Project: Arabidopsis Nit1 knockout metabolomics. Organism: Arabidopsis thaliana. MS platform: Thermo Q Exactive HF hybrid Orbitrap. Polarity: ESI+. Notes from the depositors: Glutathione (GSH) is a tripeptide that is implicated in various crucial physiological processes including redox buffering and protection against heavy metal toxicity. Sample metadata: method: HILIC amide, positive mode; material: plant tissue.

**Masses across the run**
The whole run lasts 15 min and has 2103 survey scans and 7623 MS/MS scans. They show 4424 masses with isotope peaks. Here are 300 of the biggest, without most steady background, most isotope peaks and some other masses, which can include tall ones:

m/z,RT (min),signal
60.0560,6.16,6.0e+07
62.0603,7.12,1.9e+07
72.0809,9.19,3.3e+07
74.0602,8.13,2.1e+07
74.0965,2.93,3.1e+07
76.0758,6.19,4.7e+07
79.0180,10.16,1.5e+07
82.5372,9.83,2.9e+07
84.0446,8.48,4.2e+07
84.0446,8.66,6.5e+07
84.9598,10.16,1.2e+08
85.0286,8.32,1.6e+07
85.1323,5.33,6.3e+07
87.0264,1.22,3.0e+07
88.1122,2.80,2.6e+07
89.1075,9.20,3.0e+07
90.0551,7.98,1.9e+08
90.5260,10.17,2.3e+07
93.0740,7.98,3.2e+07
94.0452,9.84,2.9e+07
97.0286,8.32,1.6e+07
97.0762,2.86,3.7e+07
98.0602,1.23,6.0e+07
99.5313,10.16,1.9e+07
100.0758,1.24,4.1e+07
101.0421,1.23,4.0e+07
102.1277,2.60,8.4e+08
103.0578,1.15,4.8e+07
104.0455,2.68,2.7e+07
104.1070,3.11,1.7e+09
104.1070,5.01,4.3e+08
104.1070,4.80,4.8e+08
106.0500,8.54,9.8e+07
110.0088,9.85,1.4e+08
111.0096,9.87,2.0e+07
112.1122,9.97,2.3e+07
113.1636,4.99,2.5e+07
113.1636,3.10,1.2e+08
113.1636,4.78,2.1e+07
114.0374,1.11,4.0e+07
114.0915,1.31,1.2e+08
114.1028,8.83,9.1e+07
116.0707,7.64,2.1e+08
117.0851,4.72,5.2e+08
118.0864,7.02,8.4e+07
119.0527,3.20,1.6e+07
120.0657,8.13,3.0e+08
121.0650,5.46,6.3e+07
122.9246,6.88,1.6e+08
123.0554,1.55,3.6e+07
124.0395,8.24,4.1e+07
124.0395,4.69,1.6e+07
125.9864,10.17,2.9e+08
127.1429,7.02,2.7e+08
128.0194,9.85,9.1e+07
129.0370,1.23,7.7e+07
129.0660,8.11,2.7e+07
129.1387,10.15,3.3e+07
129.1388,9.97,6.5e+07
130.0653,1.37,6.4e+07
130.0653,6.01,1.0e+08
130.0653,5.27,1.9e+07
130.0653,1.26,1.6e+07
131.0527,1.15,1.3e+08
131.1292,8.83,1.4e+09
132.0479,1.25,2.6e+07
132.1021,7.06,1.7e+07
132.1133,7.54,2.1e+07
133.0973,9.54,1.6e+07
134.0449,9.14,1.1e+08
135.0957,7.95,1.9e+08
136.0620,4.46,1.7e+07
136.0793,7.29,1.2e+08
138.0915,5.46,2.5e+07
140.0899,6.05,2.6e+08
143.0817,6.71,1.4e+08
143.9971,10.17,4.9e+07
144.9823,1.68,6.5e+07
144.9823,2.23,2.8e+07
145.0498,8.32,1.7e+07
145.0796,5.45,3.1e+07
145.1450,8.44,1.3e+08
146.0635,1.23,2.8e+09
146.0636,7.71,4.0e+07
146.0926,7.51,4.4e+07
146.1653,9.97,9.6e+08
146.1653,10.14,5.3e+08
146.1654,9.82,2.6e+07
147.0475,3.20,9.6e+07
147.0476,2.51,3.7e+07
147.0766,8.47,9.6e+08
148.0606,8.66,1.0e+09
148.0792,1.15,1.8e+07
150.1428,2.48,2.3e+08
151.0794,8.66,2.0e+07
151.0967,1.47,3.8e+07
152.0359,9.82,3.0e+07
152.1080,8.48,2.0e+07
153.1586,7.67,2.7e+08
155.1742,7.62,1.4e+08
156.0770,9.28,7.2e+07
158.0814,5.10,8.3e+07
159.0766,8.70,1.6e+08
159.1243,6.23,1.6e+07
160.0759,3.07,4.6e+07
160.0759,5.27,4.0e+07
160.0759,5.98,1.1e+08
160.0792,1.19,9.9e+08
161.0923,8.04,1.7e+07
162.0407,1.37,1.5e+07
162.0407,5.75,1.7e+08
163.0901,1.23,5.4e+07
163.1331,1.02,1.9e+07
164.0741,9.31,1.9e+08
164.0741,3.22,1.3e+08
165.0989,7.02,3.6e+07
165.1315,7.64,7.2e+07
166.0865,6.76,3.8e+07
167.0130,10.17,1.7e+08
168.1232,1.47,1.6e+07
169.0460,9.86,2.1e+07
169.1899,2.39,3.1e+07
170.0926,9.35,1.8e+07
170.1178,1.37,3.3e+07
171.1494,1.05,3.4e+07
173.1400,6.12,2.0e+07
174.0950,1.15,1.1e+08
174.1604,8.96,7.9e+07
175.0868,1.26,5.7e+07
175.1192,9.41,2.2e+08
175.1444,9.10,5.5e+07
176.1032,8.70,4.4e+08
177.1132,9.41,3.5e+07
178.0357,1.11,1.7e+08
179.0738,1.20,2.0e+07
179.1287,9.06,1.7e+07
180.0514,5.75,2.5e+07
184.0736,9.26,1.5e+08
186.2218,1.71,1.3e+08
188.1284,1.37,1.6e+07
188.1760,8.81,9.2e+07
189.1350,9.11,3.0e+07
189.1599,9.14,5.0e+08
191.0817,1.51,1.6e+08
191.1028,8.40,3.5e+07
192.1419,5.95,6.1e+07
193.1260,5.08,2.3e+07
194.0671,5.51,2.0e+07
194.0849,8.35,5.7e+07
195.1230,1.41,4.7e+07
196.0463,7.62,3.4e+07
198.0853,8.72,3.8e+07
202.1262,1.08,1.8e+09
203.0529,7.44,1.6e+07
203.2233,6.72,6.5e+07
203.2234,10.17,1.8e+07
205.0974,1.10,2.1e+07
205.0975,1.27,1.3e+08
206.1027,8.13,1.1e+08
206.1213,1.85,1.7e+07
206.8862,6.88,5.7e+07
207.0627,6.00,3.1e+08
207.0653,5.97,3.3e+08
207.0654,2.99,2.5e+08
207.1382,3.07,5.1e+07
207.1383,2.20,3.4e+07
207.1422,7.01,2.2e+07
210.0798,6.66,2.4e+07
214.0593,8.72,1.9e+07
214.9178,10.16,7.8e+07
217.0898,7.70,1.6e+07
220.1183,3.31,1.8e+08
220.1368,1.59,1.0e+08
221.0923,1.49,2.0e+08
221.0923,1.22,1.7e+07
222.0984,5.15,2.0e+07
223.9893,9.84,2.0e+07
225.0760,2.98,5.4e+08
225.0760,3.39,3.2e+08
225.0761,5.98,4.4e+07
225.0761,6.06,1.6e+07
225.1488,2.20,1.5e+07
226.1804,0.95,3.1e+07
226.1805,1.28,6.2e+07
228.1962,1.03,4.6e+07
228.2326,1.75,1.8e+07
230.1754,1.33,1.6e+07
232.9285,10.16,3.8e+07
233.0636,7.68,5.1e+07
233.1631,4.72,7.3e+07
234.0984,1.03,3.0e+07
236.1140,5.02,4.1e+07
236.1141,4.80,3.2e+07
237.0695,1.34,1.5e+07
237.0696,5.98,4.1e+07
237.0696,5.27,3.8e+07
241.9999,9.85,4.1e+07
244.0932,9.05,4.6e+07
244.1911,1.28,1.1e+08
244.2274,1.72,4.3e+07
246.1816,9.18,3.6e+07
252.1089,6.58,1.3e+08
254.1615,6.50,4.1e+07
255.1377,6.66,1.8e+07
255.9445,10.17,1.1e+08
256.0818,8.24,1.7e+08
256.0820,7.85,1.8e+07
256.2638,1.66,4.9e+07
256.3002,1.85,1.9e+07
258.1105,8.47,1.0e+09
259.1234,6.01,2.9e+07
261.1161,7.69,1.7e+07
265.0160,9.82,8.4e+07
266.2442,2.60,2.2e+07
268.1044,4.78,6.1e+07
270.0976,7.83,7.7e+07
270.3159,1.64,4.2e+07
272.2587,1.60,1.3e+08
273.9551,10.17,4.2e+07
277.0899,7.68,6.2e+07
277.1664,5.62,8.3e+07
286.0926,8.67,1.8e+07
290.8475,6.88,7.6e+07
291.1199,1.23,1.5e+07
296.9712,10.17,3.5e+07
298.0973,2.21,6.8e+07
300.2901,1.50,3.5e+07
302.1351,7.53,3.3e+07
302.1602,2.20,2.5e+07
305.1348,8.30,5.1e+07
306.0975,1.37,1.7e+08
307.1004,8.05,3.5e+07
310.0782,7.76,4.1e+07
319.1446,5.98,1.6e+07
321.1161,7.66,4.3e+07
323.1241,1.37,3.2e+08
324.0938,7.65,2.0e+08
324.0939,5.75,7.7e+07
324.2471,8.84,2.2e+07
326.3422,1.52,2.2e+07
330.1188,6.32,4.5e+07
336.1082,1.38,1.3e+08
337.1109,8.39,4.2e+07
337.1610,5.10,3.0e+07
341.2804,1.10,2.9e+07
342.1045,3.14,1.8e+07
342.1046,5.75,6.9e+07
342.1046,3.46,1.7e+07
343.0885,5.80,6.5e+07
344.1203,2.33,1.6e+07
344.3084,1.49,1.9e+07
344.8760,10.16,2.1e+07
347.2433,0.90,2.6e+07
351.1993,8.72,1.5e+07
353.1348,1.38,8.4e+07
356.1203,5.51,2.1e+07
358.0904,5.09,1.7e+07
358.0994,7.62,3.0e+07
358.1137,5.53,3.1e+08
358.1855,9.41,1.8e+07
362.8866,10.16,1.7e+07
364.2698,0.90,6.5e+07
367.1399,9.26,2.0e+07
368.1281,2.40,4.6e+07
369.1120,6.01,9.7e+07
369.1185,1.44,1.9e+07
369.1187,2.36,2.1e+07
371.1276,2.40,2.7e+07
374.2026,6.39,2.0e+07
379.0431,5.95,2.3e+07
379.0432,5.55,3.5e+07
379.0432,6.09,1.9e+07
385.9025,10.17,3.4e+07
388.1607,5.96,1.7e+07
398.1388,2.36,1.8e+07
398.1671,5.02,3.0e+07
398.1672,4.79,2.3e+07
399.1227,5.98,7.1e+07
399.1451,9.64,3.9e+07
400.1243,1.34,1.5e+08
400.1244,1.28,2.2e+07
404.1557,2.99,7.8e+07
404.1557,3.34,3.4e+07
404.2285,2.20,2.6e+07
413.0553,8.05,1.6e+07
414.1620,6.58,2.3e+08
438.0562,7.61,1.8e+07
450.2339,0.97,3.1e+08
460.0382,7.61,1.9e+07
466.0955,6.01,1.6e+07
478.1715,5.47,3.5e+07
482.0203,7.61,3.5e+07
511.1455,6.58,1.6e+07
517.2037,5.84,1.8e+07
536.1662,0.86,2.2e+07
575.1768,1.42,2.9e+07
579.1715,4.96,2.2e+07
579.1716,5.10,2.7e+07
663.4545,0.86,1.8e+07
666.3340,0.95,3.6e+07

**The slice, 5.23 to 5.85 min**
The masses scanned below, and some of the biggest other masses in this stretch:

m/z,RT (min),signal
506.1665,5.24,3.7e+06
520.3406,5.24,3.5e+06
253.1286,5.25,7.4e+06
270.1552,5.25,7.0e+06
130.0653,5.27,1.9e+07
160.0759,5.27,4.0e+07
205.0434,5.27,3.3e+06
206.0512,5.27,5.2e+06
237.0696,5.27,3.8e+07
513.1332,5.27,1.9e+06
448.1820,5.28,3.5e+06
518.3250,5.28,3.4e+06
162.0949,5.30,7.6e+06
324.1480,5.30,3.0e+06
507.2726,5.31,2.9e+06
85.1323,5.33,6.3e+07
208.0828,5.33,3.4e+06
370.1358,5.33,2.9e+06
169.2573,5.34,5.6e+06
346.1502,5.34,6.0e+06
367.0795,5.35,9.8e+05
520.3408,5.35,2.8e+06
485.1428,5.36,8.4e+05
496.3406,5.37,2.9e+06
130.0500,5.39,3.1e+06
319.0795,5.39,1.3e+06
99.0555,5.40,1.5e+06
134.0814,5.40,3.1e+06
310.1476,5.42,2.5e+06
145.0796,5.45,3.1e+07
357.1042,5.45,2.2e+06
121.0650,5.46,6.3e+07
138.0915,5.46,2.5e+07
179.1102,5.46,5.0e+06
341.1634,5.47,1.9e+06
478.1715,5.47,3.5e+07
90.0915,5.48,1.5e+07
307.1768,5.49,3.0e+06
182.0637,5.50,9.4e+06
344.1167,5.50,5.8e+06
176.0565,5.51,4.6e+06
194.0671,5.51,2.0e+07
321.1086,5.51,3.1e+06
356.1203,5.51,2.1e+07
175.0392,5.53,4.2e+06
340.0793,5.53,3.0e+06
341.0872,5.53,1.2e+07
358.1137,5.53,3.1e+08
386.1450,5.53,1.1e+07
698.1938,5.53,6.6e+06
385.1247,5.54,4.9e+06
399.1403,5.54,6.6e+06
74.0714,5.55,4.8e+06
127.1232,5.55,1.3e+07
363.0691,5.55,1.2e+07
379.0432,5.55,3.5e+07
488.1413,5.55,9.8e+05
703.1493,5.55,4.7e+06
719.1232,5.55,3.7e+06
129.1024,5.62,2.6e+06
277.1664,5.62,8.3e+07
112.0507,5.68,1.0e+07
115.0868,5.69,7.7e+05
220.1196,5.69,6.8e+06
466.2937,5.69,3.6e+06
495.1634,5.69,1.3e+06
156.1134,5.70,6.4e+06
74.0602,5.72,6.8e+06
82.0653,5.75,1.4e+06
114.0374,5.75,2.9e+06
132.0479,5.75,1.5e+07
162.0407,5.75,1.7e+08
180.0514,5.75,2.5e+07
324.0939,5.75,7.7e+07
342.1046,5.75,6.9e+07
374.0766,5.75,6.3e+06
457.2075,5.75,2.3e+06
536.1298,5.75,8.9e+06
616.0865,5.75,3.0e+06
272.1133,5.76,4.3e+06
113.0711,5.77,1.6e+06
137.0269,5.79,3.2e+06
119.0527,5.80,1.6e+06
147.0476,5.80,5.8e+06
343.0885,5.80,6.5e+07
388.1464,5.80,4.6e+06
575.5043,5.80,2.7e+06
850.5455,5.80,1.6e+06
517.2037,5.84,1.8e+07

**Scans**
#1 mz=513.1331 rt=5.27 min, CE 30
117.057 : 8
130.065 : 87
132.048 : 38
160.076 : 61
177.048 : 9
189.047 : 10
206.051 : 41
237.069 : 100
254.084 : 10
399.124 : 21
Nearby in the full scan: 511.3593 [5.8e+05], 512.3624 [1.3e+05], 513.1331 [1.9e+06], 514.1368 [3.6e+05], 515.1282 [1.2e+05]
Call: Fragments with one fitting formula: 160.076 C10H10NO+, 130.065 C9H8N+.

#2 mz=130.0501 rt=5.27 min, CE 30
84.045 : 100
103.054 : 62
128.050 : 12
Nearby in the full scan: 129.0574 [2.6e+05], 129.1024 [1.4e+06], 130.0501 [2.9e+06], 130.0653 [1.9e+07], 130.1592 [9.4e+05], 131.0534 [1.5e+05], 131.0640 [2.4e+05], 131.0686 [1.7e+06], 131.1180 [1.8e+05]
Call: C5H8NO3+; most likely C5H7NO3 as [M+H]+. No structure assigned. The spectrum may be mixed.
Peaks:
  84.045 = C4H6NO+ loss of CH2O2
Structure candidates for C5H7NO3 [M+H]+, most likely first:
  0.12 Pyroglutamic acid, O=C1CCC(C(=O)O)N1
  0.88 something else

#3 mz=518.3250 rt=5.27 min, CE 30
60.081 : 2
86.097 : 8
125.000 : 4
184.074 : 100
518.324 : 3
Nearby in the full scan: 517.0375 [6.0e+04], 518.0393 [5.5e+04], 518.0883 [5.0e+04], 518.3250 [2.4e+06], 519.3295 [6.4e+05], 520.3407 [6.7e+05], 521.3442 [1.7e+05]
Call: C26H49NO7P+; most likely C26H48NO7P as [M+H]+. No structure assigned. Class: Glycerophospholipids.
Peaks:
  86.097 = C5H12N+
  184.074 = C5H15NO4P+
  518.324 = C26H49NO7P+ (precursor)

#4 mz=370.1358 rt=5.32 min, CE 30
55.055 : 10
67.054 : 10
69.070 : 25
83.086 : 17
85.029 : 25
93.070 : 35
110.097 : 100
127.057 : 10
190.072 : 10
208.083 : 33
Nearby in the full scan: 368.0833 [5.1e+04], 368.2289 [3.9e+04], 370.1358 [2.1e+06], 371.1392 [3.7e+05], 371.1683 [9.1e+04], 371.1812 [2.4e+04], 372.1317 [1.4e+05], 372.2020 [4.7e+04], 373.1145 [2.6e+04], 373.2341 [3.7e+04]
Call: Tentatively desulfoglucolesquerellin, CSCCCCCCC(=NO)SC1OC(CO)C(O)C(O)C1O (C14H27NO6S2, [M+H]+). Class: Organooxygen compounds.
Peaks:
  55.055 = C4H7+
  67.054 = C5H7+
  69.070 = C5H9+
  83.086 = C6H11+
  85.029 = C4H5O2+
  93.070 = C7H9+
  110.097 = C7H12N+
  127.057 = C7H11S+
  190.072 = C8H16NS2+ loss of C6H12O6
  208.083 = C8H18NOS2+ loss of C6H10O5
Structure candidates for C14H27NO6S2 [M+H]+, most likely first:
  0.60 desulfoglucolesquerellin, CSCCCCCCC(=NO)SC1OC(CO)C(O)C(O)C1O
  0.40 something else

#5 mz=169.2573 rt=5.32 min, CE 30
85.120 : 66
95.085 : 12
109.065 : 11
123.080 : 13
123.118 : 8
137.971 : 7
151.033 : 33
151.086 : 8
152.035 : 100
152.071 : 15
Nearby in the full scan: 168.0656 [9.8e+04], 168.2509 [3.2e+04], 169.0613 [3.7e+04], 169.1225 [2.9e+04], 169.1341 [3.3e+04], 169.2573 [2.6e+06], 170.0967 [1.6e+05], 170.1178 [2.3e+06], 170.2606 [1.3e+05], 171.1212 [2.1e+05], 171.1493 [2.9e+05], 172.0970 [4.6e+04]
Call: Not annotated.

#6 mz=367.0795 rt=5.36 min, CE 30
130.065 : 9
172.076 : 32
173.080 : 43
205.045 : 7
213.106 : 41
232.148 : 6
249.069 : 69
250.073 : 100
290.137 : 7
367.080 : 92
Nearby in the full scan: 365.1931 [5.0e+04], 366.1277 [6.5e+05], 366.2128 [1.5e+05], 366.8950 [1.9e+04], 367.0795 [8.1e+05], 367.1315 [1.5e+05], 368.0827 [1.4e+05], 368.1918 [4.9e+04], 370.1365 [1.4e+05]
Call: Ion formula C15H20KO8+; adduct and structure open. This ion alone may not settle the call. Some main peaks are unassigned, so the spectrum may be mixed.

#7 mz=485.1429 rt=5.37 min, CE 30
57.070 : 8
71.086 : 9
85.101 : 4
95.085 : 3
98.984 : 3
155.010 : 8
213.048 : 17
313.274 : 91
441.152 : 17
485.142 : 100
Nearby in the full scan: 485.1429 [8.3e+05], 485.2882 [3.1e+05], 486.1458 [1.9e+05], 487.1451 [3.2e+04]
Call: Ion formula C23H26NaO10+; adduct and structure open. A better scan would help confirm this.

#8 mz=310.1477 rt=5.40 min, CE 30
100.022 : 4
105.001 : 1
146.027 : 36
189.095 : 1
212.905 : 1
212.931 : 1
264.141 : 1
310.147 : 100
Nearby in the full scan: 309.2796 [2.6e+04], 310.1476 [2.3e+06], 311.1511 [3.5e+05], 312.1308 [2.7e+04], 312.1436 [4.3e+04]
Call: C16H24NO3S+; most likely C16H23NO3S as [M+H]+. No structure assigned. Class: Carboxylic acids and derivatives. A better scan would help confirm this.
Peaks:
  100.022 = C4H6NS+
  105.001 = C3H5O2S+
  146.027 = C5H8NO2S+ loss of C11H16O
  310.147 = C16H24NO3S+ (precursor)
Structure candidates for C16H23NO3S [M+H]+, most likely first:
  0.15 CCC(C)(C)c1ccc(OCC2NC(C(=O)O)CS2)cc1
  0.04 Cc1ccc(C(C)(C)C)c(OCC2NC(C(=O)O)CS2)c1
  0.81 something else

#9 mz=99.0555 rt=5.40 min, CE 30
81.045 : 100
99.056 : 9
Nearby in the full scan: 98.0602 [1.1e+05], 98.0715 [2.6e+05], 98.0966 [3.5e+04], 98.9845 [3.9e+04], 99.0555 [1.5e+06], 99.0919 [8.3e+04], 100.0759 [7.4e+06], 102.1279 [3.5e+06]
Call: Likely 1H-imidazol-5-ylmethanol, OCc1cnc[nH]1 (C4H6N2O, [M+H]+). Class: Azoles.
Peaks:
  81.045 = C4H5N2+ loss of H2O
  99.056 = C4H7N2O+ (precursor)
Structure candidates for C4H6N2O [M+H]+, most likely first:
  0.75 1H-imidazol-5-ylmethanol, OCc1cnc[nH]1
  0.05 2H-imidazol-2-ylmethanol, OCC1N=CC=N1
  0.05 4H-pyrazol-3-ylmethanol, OCC1=NN=CC1
  0.15 something else

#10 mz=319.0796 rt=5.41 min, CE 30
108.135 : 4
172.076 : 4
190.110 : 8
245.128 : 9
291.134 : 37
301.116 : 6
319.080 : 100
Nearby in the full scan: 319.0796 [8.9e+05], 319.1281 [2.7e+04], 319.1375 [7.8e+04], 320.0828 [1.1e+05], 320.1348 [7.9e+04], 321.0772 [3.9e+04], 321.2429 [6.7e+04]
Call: Ion formula C11H20KO8+; adduct and structure open. This ion alone may not settle the call.

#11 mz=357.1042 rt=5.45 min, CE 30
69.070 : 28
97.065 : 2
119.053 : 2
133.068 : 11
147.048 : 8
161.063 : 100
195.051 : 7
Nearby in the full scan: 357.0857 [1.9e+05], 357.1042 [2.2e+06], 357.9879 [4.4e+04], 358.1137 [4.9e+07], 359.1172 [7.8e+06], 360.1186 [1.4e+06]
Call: Fragments with one fitting formula: 69.070 C5H9+. Ranked ion formulas (unconfirmed): C13H25O7S2+, score 0.13.

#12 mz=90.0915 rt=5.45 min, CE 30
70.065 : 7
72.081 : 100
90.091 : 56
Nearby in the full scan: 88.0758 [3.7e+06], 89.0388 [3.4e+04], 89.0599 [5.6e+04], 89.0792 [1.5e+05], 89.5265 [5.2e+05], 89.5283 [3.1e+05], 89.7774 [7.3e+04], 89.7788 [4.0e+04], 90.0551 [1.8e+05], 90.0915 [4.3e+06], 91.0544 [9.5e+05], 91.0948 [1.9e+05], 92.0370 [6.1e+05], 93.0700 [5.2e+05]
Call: Likely Dimethylethanolamine, CN(C)CCO (C4H11NO, [M+H]+). Class: Organonitrogen compounds.
Peaks:
  72.081 = C4H10N+ loss of H2O
  90.091 = C4H12NO+ (precursor)
Structure candidates for C4H11NO [M+H]+, most likely first:
  0.77 Dimethylethanolamine, CN(C)CCO
  0.23 something else

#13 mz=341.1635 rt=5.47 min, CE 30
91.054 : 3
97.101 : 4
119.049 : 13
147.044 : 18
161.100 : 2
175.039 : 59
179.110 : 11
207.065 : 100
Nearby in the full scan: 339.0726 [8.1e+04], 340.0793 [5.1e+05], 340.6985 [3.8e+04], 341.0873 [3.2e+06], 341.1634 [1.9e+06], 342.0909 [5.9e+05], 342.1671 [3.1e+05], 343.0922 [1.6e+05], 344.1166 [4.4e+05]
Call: Ranked ion formulas (unconfirmed): C16H26N2O4P+, score 0.13. The spectrum may be mixed.

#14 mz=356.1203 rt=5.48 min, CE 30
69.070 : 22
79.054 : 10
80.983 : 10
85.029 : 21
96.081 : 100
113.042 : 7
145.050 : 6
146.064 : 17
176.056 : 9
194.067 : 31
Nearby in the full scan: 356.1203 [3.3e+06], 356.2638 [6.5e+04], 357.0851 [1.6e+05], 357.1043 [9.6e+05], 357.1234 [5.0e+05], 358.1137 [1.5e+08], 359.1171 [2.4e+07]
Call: Likely 5-Methylthiopentyldesulfoglucosinolate, CSCCCCCC(=NO)SC1OC(CO)C(O)C(O)C1O (C13H25NO6S2, [M+H]+). Class: Organooxygen compounds.
Peaks:
  69.070 = C5H9+
  79.054 = C6H7+
  85.029 = C4H5O2+
  96.081 = C6H10N+
  113.042 = C6H9S+
  145.050 = C6H9O4+
  146.064 = C6H12NOS+
  176.056 = C7H14NS2+ loss of C6H12O6
  194.067 = C7H16NOS2+ from *SC(CCCCCSC)=NO
Structure candidates for C13H25NO6S2 [M+H]+, most likely first:
  0.70 5-Methylthiopentyldesulfoglucosinolate, CSCCCCCC(=NO)SC1OC(CO)C(O)C(O)C1O
  0.04 C[S+]([O-])CCCCCC(=N)SC1OC(CO)C(O)C(O)C1O
  0.26 something else

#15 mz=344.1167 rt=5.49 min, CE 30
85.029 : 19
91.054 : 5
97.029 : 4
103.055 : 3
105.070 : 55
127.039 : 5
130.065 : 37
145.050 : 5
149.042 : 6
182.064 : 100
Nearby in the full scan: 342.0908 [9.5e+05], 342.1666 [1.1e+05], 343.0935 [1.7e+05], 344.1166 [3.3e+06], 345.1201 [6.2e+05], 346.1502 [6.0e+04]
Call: Likely Desulfogluconasturtiin, OCC1OC(SC(CCc2ccccc2)=NO)C(O)C(O)C1O (C15H21NO6S, [M+H]+). Class: Organooxygen compounds.
Peaks:
  85.029 = C4H5O2+
  91.054 = C7H7+ benzyl/tropylium
  97.029 = C5H5O2+
  105.070 = C8H9+ from *CCc1ccccc1
  127.039 = C6H7O3+
  130.065 = C9H8N+
  145.050 = C6H9O4+ loss of C9H13NO2S
  149.042 = C9H9S+ loss of C6H13NO6
  182.064 = C9H12NOS+ from *SC(CCc1ccccc1)=NO
Structure candidates for C15H21NO6S [M+H]+, most likely first:
  0.74 Desulfogluconasturtiin, OCC1OC(SC(CCc2ccccc2)=NO)C(O)C(O)C1O
  0.26 something else

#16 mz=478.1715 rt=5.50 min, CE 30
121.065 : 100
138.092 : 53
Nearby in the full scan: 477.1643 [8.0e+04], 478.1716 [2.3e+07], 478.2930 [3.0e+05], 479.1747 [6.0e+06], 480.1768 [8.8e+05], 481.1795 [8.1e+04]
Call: Ion formula probably C23H28NO10+.
Peaks:
  121.065 = C8H9O+
  138.092 = C8H12NO+

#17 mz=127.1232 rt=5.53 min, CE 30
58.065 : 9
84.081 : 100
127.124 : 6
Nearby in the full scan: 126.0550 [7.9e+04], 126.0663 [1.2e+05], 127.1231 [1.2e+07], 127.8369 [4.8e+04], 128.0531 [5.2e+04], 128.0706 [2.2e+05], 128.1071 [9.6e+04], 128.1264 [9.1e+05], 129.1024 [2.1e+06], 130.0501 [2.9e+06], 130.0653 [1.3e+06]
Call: Ion formula C7H15N2+; adduct and structure open.
Peaks:
  58.065 = C3H8N+ loss of C4H7N
  84.081 = C5H10N+ loss of C2H5N
  127.124 = C7H15N2+ (precursor)

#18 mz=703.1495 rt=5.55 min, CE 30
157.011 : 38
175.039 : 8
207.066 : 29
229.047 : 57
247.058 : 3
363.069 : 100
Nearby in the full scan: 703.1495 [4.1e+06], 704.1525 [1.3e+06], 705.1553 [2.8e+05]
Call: Ion formula C30H32NaO18+; adduct and structure open. Class: Cinnamic acids and derivatives.
Peaks:
  157.011 = C4H6NaO5+
  175.039 = C10H7O3+
  207.066 = C11H11O4+
  229.047 = C11H10NaO4+
  363.069 = C15H16NaO9+

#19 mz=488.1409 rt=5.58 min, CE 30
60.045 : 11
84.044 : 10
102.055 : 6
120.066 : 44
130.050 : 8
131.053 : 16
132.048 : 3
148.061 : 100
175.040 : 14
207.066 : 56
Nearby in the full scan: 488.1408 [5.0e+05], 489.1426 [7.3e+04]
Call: Fragments with one fitting formula: 148.061 C5H10NO4+, 130.050 C5H8NO3+, 120.066 C4H10NO3+, 102.055 C4H8NO2+, 84.044 C4H6NO+, 60.045 C2H6NO+. Ranked ion formulas (unconfirmed): C24H27ClN3O4S+, score 0.09.

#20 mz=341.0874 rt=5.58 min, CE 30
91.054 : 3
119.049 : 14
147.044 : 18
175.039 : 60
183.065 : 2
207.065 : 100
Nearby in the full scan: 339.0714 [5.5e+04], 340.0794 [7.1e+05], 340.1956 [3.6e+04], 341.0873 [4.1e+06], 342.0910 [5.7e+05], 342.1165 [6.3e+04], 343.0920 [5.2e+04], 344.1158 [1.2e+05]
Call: [M+H]+, C15H16O9, COc1cc(C=CC(=O)OC(CC(=O)O)C(=O)O)cc(OC)c1O, Sinapoyl malate [level 2]. (Phenylpropanoids and polyketides / Cinnamic acids and derivatives).
Peaks:
  91.054 = C7H7+ benzyl/tropylium
  119.049 = C8H7O+
  147.044 = C9H7O2+ coumaroyl acylium
  175.039 = C10H7O3+ loss of C5H10O6
  207.065 = C11H11O4+ from *C(=O)C=Cc1cc(OC)c(O)c(OC)c1

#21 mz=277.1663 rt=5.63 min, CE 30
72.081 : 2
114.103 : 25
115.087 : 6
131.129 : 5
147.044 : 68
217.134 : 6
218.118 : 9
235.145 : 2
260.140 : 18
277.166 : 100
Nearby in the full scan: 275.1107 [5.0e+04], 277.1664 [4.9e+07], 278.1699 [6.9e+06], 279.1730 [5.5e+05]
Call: [M+H]+ of C14H20N4O2. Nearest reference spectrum Coumaroyl agmatine, NC(N)=NCCCCNC(=O)C=Cc1ccc(O)cc1; the fit is partial, so an isomer is as likely. (Cinnamic acids and derivatives).
Peaks:
  72.081 = C4H10N+
  114.103 = C5H12N3+ loss of C9H9NO2
  115.087 = C5H11N2O+ loss of C9H10N2O
  131.129 = C5H15N4+ loss of C9H6O2
  147.044 = C9H7O2+ loss of C5H14N4
  217.134 = C13H17N2O+ loss of CH4N2O
  218.118 = C13H16NO2+ loss of CH5N3
  235.145 = C13H19N2O2+ loss of CH2N2
  260.140 = C14H18N3O2+ loss of NH3
  277.166 = C14H21N4O2+ (precursor)

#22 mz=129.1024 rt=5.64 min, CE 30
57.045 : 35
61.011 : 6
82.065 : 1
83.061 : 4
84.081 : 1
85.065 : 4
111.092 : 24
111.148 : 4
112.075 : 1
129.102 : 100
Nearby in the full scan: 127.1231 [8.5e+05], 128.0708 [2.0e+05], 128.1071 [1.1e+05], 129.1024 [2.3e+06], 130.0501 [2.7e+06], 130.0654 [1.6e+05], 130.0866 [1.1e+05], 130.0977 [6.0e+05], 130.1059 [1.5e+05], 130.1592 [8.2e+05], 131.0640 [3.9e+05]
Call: Ion formula C6H13N2O+; adduct and structure open.
Peaks:
  57.045 = C2H5N2+ loss of C4H8O
  83.061 = C4H7N2+ loss of C2H6O
  85.065 = C5H9O+ loss of CH4N2
  111.092 = C6H11N2+ loss of H2O
  129.102 = C6H13N2O+ (precursor)

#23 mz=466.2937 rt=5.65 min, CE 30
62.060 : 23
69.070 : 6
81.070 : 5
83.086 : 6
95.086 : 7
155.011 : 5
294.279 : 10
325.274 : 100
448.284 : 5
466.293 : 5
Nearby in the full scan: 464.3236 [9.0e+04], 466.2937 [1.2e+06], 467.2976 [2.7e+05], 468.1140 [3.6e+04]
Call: LPE 17:1, C22H44NO7P, [M+H]+; lysophosphatidylethanolamine by its class-specific fragments. The chain is known only by its carbons and double bonds.
Peaks:
  62.060 = C2H8NO+
  69.070 = C5H9+
  81.070 = C6H9+
  83.086 = C6H11+
  95.086 = C7H11+
  155.011 = C3H8O5P+
  294.279 = C19H36NO+ loss of C3H9O6P
  325.274 = C20H37O3+ loss of C2H8NO4P
  466.293 = C22H45NO7P+ (precursor)

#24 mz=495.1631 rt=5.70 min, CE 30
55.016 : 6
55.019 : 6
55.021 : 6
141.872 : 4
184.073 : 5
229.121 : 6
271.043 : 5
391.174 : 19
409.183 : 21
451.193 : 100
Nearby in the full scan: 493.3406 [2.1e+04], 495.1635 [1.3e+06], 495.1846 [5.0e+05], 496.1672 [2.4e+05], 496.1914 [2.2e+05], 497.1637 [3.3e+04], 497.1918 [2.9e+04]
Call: Ion formula probably C22H32KO10+. This ion alone may not settle the call.

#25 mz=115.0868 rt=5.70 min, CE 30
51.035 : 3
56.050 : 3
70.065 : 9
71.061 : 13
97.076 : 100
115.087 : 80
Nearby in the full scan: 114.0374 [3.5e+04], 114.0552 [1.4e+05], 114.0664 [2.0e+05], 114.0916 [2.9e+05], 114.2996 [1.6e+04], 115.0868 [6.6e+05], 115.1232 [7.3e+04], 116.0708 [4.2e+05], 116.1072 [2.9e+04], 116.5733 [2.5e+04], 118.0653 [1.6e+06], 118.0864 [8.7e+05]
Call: C5H11N2O+; most likely C5H10N2O as [M+H]+. No structure assigned.
Peaks:
  70.065 = C4H8N+ loss of CH3NO
  71.061 = C3H7N2+ loss of C2H4O
  97.076 = C5H9N2+ loss of H2O
  115.087 = C5H11N2O+ (precursor)
Structure candidates, most likely first:
  0.14 (5-methyl-4,5-dihydro-1H-imidazol-4-yl)methanol, CC1NC=NC1CO as [M+H]+
  0.05 Ornithine, NCCCC(N)C(=O)O as [M+H-H2O]+
  0.81 something else

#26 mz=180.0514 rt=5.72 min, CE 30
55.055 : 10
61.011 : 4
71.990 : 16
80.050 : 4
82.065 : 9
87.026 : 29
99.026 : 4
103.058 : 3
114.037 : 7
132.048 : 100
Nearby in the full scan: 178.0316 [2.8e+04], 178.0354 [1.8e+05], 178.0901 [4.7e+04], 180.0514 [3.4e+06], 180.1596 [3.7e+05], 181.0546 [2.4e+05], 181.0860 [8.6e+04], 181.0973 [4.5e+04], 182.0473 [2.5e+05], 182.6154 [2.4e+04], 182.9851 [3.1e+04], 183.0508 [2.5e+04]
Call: Ion formula C6H14NOS2+; adduct and structure open.
Peaks:
  55.055 = C4H7+ loss of C2H7NOS2
  71.990 = C2H2NS+
  80.050 = C5H6N+
  82.065 = C5H8N+
  87.026 = C4H7S+ loss of C2H7NOS
  114.037 = C5H8NS+
  132.048 = C5H10NOS+ loss of CH4S

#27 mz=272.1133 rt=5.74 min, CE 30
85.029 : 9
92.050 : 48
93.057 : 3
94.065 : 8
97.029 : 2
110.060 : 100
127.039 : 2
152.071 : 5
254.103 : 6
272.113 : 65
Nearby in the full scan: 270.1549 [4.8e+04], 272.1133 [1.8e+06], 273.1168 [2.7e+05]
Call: C12H18NO6+; most likely C12H17NO6 as [M+H]+. No structure assigned.
Peaks:
  85.029 = C4H5O2+ loss of C8H13NO4
  92.050 = C6H6N+ loss of C6H12O6
  94.065 = C6H8N+ loss of C6H10O6
  110.060 = C6H8NO+ loss of C6H10O5
  152.071 = C8H10NO2+ loss of C4H8O4
  254.103 = C12H16NO5+ loss of H2O
  272.113 = C12H18NO6+ (precursor)

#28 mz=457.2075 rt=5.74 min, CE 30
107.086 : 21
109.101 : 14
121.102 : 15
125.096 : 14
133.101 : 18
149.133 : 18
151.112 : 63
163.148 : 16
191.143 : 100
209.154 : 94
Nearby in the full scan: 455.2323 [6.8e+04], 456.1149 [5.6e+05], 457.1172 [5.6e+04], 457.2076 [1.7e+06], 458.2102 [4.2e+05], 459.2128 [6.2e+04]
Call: C22H33O10+; most likely C22H32O10 as [M+H]+. No structure assigned.
Peaks:
  107.086 = C8H11+
  109.101 = C8H13+
  121.102 = C9H13+
  125.096 = C8H13O+
  133.101 = C10H13+
  149.133 = C11H17+
  151.112 = C10H15O+
  163.148 = C12H19+
  191.143 = C13H19O+
  209.154 = C13H21O2+
Structure candidates for C22H32O10 [M+H]+, most likely first:
  0.14 CC1=CC(=O)CC(C)(C)C1C=CC(C)OC1OC(COC(=O)CC(=O)O)C(O)C(O)C1O (in silico)
  0.86 something else

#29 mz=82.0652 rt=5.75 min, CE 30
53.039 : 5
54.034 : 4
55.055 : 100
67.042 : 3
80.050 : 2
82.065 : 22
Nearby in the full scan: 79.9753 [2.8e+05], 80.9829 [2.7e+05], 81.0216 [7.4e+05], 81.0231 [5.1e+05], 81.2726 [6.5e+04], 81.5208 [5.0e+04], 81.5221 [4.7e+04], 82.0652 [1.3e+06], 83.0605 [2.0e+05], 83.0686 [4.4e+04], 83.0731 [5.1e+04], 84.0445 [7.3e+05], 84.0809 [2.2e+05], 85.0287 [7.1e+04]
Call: Ion formula C5H8N+; adduct and structure open. Class: Organonitrogen compounds.
Peaks:
  53.039 = C4H5+ loss of CH3N
  54.034 = C3H4N+ loss of C2H4
  55.055 = C4H7+ loss of HCN
  82.065 = C5H8N+ (precursor)

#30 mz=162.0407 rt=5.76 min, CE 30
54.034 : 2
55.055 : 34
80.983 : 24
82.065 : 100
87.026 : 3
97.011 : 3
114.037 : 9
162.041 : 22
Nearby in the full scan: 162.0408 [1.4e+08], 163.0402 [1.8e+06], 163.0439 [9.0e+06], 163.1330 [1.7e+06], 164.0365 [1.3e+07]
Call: Ion formula C6H12NS2+; adduct and structure open.
Peaks:
  55.055 = C4H7+ loss of C2H5NS2
  80.983 = CH5S2+ loss of C5H7N
  82.065 = C5H8N+ loss of CH4S2
  114.037 = C5H8NS+ loss of CH4S
  162.041 = C6H12NS2+ (precursor)

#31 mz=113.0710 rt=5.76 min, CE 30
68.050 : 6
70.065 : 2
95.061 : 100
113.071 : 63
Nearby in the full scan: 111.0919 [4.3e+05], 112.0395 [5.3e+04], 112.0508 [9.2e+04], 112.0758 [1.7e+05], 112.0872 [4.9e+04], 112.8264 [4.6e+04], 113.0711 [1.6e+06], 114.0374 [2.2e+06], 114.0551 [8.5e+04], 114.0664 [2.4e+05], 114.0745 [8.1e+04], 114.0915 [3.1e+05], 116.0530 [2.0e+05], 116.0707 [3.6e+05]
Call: C5H9N2O+; most likely C5H8N2O as [M+H]+. No structure assigned. Class: Azoles.
Peaks:
  68.050 = C4H6N+ loss of CH3NO
  95.061 = C5H7N2+ loss of H2O
  113.071 = C5H9N2O+ (precursor)
Structure candidates for C5H8N2O [M+H]+, most likely first:
  0.25 OCCc1c[nH]cn1
  0.75 something else

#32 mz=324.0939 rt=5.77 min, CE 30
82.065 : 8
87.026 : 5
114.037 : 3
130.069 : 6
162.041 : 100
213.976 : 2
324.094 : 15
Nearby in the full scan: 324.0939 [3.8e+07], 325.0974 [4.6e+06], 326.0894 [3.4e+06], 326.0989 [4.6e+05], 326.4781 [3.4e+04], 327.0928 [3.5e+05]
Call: Ion formula probably C12H22NO5S2+.
Peaks:
  82.065 = C5H8N+
  87.026 = C4H7S+
  130.069 = C6H12NS+ loss of C6H10O5S
  162.041 = C6H12NS2+ loss of C6H10O5
  324.094 = C12H22NO5S2+ (precursor)

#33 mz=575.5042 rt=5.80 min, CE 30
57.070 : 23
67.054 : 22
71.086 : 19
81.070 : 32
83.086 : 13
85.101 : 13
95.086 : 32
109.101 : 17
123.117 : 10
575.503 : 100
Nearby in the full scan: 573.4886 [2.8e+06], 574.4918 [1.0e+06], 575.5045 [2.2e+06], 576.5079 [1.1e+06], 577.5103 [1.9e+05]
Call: C37H67O4+; most likely C37H68O5 as [M+H-H2O]+. No structure assigned. Class: Glycerolipids.
Peaks:
  57.070 = C4H9+
  67.054 = C5H7+
  71.086 = C5H11+
  81.070 = C6H9+
  83.086 = C6H11+
  85.101 = C6H13+
  95.086 = C7H11+
  109.101 = C8H13+
  123.117 = C9H15+
  575.503 = C37H67O4+ (precursor)

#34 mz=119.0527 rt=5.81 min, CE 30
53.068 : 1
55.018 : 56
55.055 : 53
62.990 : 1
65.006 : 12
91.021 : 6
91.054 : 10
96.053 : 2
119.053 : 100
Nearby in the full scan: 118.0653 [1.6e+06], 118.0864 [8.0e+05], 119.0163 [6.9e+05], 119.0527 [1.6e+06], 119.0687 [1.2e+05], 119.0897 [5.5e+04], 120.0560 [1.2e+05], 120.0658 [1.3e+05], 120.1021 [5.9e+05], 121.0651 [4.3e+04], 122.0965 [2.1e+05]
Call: Ion formula probably C5H11OS+.
Peaks:
  55.018 = C3H3O+
  55.055 = C4H7+ loss of CH4OS
  65.006 = CH5OS+ loss of C4H6
  91.021 = C3H7OS+ loss of C2H4
  119.053 = C5H11OS+ (precursor)
Structure candidates for C5H12O2S [M+H-H2O]+, most likely first:
  0.09 4-methylsulfinylbutan-2-ol, CC(O)CCS(C)=O (in silico)
  0.07 1-methylsulfinylbutan-2-ol, CCC(O)CS(C)=O
  0.84 something else

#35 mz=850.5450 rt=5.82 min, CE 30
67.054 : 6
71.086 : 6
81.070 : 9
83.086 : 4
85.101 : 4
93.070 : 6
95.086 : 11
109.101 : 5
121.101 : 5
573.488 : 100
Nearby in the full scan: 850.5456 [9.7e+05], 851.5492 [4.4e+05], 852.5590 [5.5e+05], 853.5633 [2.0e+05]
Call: Fragments are those of a phosphatidylinositol. Mass fits PI 34:3, C43H77O13P, as [M+NH4]+. Only the total of carbons and double bonds is known.
Peaks:
  67.054 = C5H7+
  71.086 = C5H11+
  81.070 = C6H9+
  83.086 = C6H11+
  85.101 = C6H13+
  93.070 = C7H9+
  95.086 = C7H11+
  109.101 = C8H13+
  121.101 = C9H13+
  573.488 = C37H65O4+

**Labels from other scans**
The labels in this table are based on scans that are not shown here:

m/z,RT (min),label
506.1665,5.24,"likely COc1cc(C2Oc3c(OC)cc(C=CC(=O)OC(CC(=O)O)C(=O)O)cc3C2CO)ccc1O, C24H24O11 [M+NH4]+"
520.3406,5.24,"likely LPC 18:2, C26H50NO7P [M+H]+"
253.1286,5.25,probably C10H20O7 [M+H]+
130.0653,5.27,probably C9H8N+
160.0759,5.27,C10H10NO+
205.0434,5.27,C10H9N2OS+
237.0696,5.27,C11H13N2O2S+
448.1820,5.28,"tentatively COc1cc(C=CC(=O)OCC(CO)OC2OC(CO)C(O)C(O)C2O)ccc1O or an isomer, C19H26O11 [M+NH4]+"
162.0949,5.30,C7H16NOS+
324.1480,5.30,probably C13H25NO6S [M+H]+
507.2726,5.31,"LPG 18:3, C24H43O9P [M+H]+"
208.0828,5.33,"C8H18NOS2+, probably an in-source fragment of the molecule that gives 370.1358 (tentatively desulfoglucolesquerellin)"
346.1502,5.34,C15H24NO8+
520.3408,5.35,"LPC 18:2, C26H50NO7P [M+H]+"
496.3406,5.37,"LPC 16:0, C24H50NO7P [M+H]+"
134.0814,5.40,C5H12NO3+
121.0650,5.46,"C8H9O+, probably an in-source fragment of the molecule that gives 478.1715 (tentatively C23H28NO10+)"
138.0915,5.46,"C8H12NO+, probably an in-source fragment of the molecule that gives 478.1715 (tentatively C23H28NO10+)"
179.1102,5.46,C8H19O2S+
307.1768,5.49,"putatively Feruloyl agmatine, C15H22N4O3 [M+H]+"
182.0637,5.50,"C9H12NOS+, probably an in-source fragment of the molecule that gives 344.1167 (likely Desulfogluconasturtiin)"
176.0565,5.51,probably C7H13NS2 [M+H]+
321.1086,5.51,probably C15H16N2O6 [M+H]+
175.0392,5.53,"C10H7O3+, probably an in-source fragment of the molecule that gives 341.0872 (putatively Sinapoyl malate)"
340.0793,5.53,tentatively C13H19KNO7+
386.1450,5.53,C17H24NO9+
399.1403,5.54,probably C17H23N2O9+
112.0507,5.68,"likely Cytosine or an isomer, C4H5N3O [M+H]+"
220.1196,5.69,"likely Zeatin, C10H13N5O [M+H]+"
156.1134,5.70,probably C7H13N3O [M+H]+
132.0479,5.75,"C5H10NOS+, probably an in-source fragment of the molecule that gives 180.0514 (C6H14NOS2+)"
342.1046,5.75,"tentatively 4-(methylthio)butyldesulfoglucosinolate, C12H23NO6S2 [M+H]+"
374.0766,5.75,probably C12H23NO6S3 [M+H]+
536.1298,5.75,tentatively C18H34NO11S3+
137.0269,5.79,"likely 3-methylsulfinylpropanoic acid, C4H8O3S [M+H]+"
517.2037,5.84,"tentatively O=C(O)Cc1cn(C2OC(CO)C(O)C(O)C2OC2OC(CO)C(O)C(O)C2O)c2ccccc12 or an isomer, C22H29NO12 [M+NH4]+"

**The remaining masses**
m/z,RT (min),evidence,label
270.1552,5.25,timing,probably [M+NH4]+ of the molecule that gives 253.1286 (C10H20O7)
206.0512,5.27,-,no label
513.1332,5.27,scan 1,no label
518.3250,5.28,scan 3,probably C26H48NO7P [M+H]+
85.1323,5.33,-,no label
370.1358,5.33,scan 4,"tentatively desulfoglucolesquerellin, C14H27NO6S2 [M+H]+"
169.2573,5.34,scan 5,no label
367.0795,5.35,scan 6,probably C15H20KO8+ (the spectrum may be mixed)
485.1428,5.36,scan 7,probably C23H26NaO10+
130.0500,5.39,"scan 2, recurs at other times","probably C5H7NO3 [M+H]+ (the spectrum may be mixed) (perhaps background, or a peak's tail)"
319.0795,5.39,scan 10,probably C11H20KO8+
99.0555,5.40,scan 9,"likely 1H-imidazol-5-ylmethanol, C4H6N2O [M+H]+"
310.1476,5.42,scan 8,probably C16H23NO3S [M+H]+
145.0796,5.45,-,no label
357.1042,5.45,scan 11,no label
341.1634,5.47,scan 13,no label
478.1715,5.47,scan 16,tentatively C23H28NO10+
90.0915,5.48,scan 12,"likely Dimethylethanolamine, C4H11NO [M+H]+"
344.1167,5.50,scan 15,"likely Desulfogluconasturtiin, C15H21NO6S [M+H]+"
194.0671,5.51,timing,probably an in-source fragment of the molecule that gives 356.1203 (likely 5-Methylthiopentyldesulfoglucosinolate)
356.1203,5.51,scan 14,"likely 5-Methylthiopentyldesulfoglucosinolate, C13H25NO6S2 [M+H]+"
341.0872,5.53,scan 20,"putatively Sinapoyl malate, C15H16O9 [M+H]+"
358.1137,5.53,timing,probably [M+NH4]+ of the molecule that gives 341.0872 (putatively Sinapoyl malate)
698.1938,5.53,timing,probably [2M+NH4]+ of the molecule that gives 341.0872 (putatively Sinapoyl malate)
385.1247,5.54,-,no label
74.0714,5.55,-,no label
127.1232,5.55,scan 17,C7H15N2+
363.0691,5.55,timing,probably [M+Na]+ of the molecule that gives 341.0872 (putatively Sinapoyl malate)
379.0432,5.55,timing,probably [M+K]+ of the molecule that gives 341.0872 (putatively Sinapoyl malate)
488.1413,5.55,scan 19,no label
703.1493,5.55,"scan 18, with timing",probably [2M+Na]+ of the molecule that gives 341.0872 (putatively Sinapoyl malate)
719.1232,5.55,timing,probably [2M+K]+ of the molecule that gives 341.0872 (putatively Sinapoyl malate)
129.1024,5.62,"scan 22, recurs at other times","C6H13N2O+ (perhaps background, or a peak's tail)"
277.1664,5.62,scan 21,"tentatively Coumaroyl agmatine or an isomer, C14H20N4O2 [M+H]+"
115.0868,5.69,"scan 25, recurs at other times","probably C5H10N2O [M+H]+ (perhaps background, or a peak's tail)"
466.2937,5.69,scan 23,"LPE 17:1, C22H44NO7P [M+H]+"
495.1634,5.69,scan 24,tentatively C22H32KO10+
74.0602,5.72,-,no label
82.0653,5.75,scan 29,C5H8N+
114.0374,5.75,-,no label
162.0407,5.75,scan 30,C6H12NS2+
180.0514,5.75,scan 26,C6H14NOS2+
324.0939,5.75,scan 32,tentatively C12H22NO5S2+
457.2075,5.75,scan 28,probably C22H32O10 [M+H]+
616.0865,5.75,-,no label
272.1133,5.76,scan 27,probably C12H17NO6 [M+H]+
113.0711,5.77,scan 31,probably C5H8N2O [M+H]+
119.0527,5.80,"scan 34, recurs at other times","tentatively C5H11OS+ (perhaps background, or a peak's tail)"
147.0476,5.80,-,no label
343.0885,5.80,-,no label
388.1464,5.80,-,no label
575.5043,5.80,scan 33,probably C37H68O5 [M+H-H2O]+
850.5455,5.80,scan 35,"PI 34:3, C43H77O13P [M+NH4]+"

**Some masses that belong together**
- At 5.25 min, 2 masses probably come from one molecule, C10H20O7: 253.1286 [M+H]+ and 270.1552 [M+NH4]+.
- At 5.33 min, 2 masses probably come from one molecule, tentatively desulfoglucolesquerellin (C14H27NO6S2): 370.1358 [M+H]+ and 208.0828 fragment.
- At 5.50 min, 2 masses probably come from one molecule, likely Desulfogluconasturtiin (C15H21NO6S): 344.1167 [M+H]+ and 182.0637 fragment.
- At 5.51 min, 2 masses probably come from one molecule, likely 5-Methylthiopentyldesulfoglucosinolate (C13H25NO6S2): 356.1203 [M+H]+ and 194.0671 fragment.
- At 5.53 min, 8 masses probably come from one molecule, putatively Sinapoyl malate (C15H16O9): 341.0872 [M+H]+, 363.0691 [M+Na]+, 358.1137 [M+NH4]+, 379.0432 [M+K]+, 703.1493 [2M+Na]+, 698.1938 [2M+NH4]+, 719.1232 [2M+K]+ and 175.0392 fragment.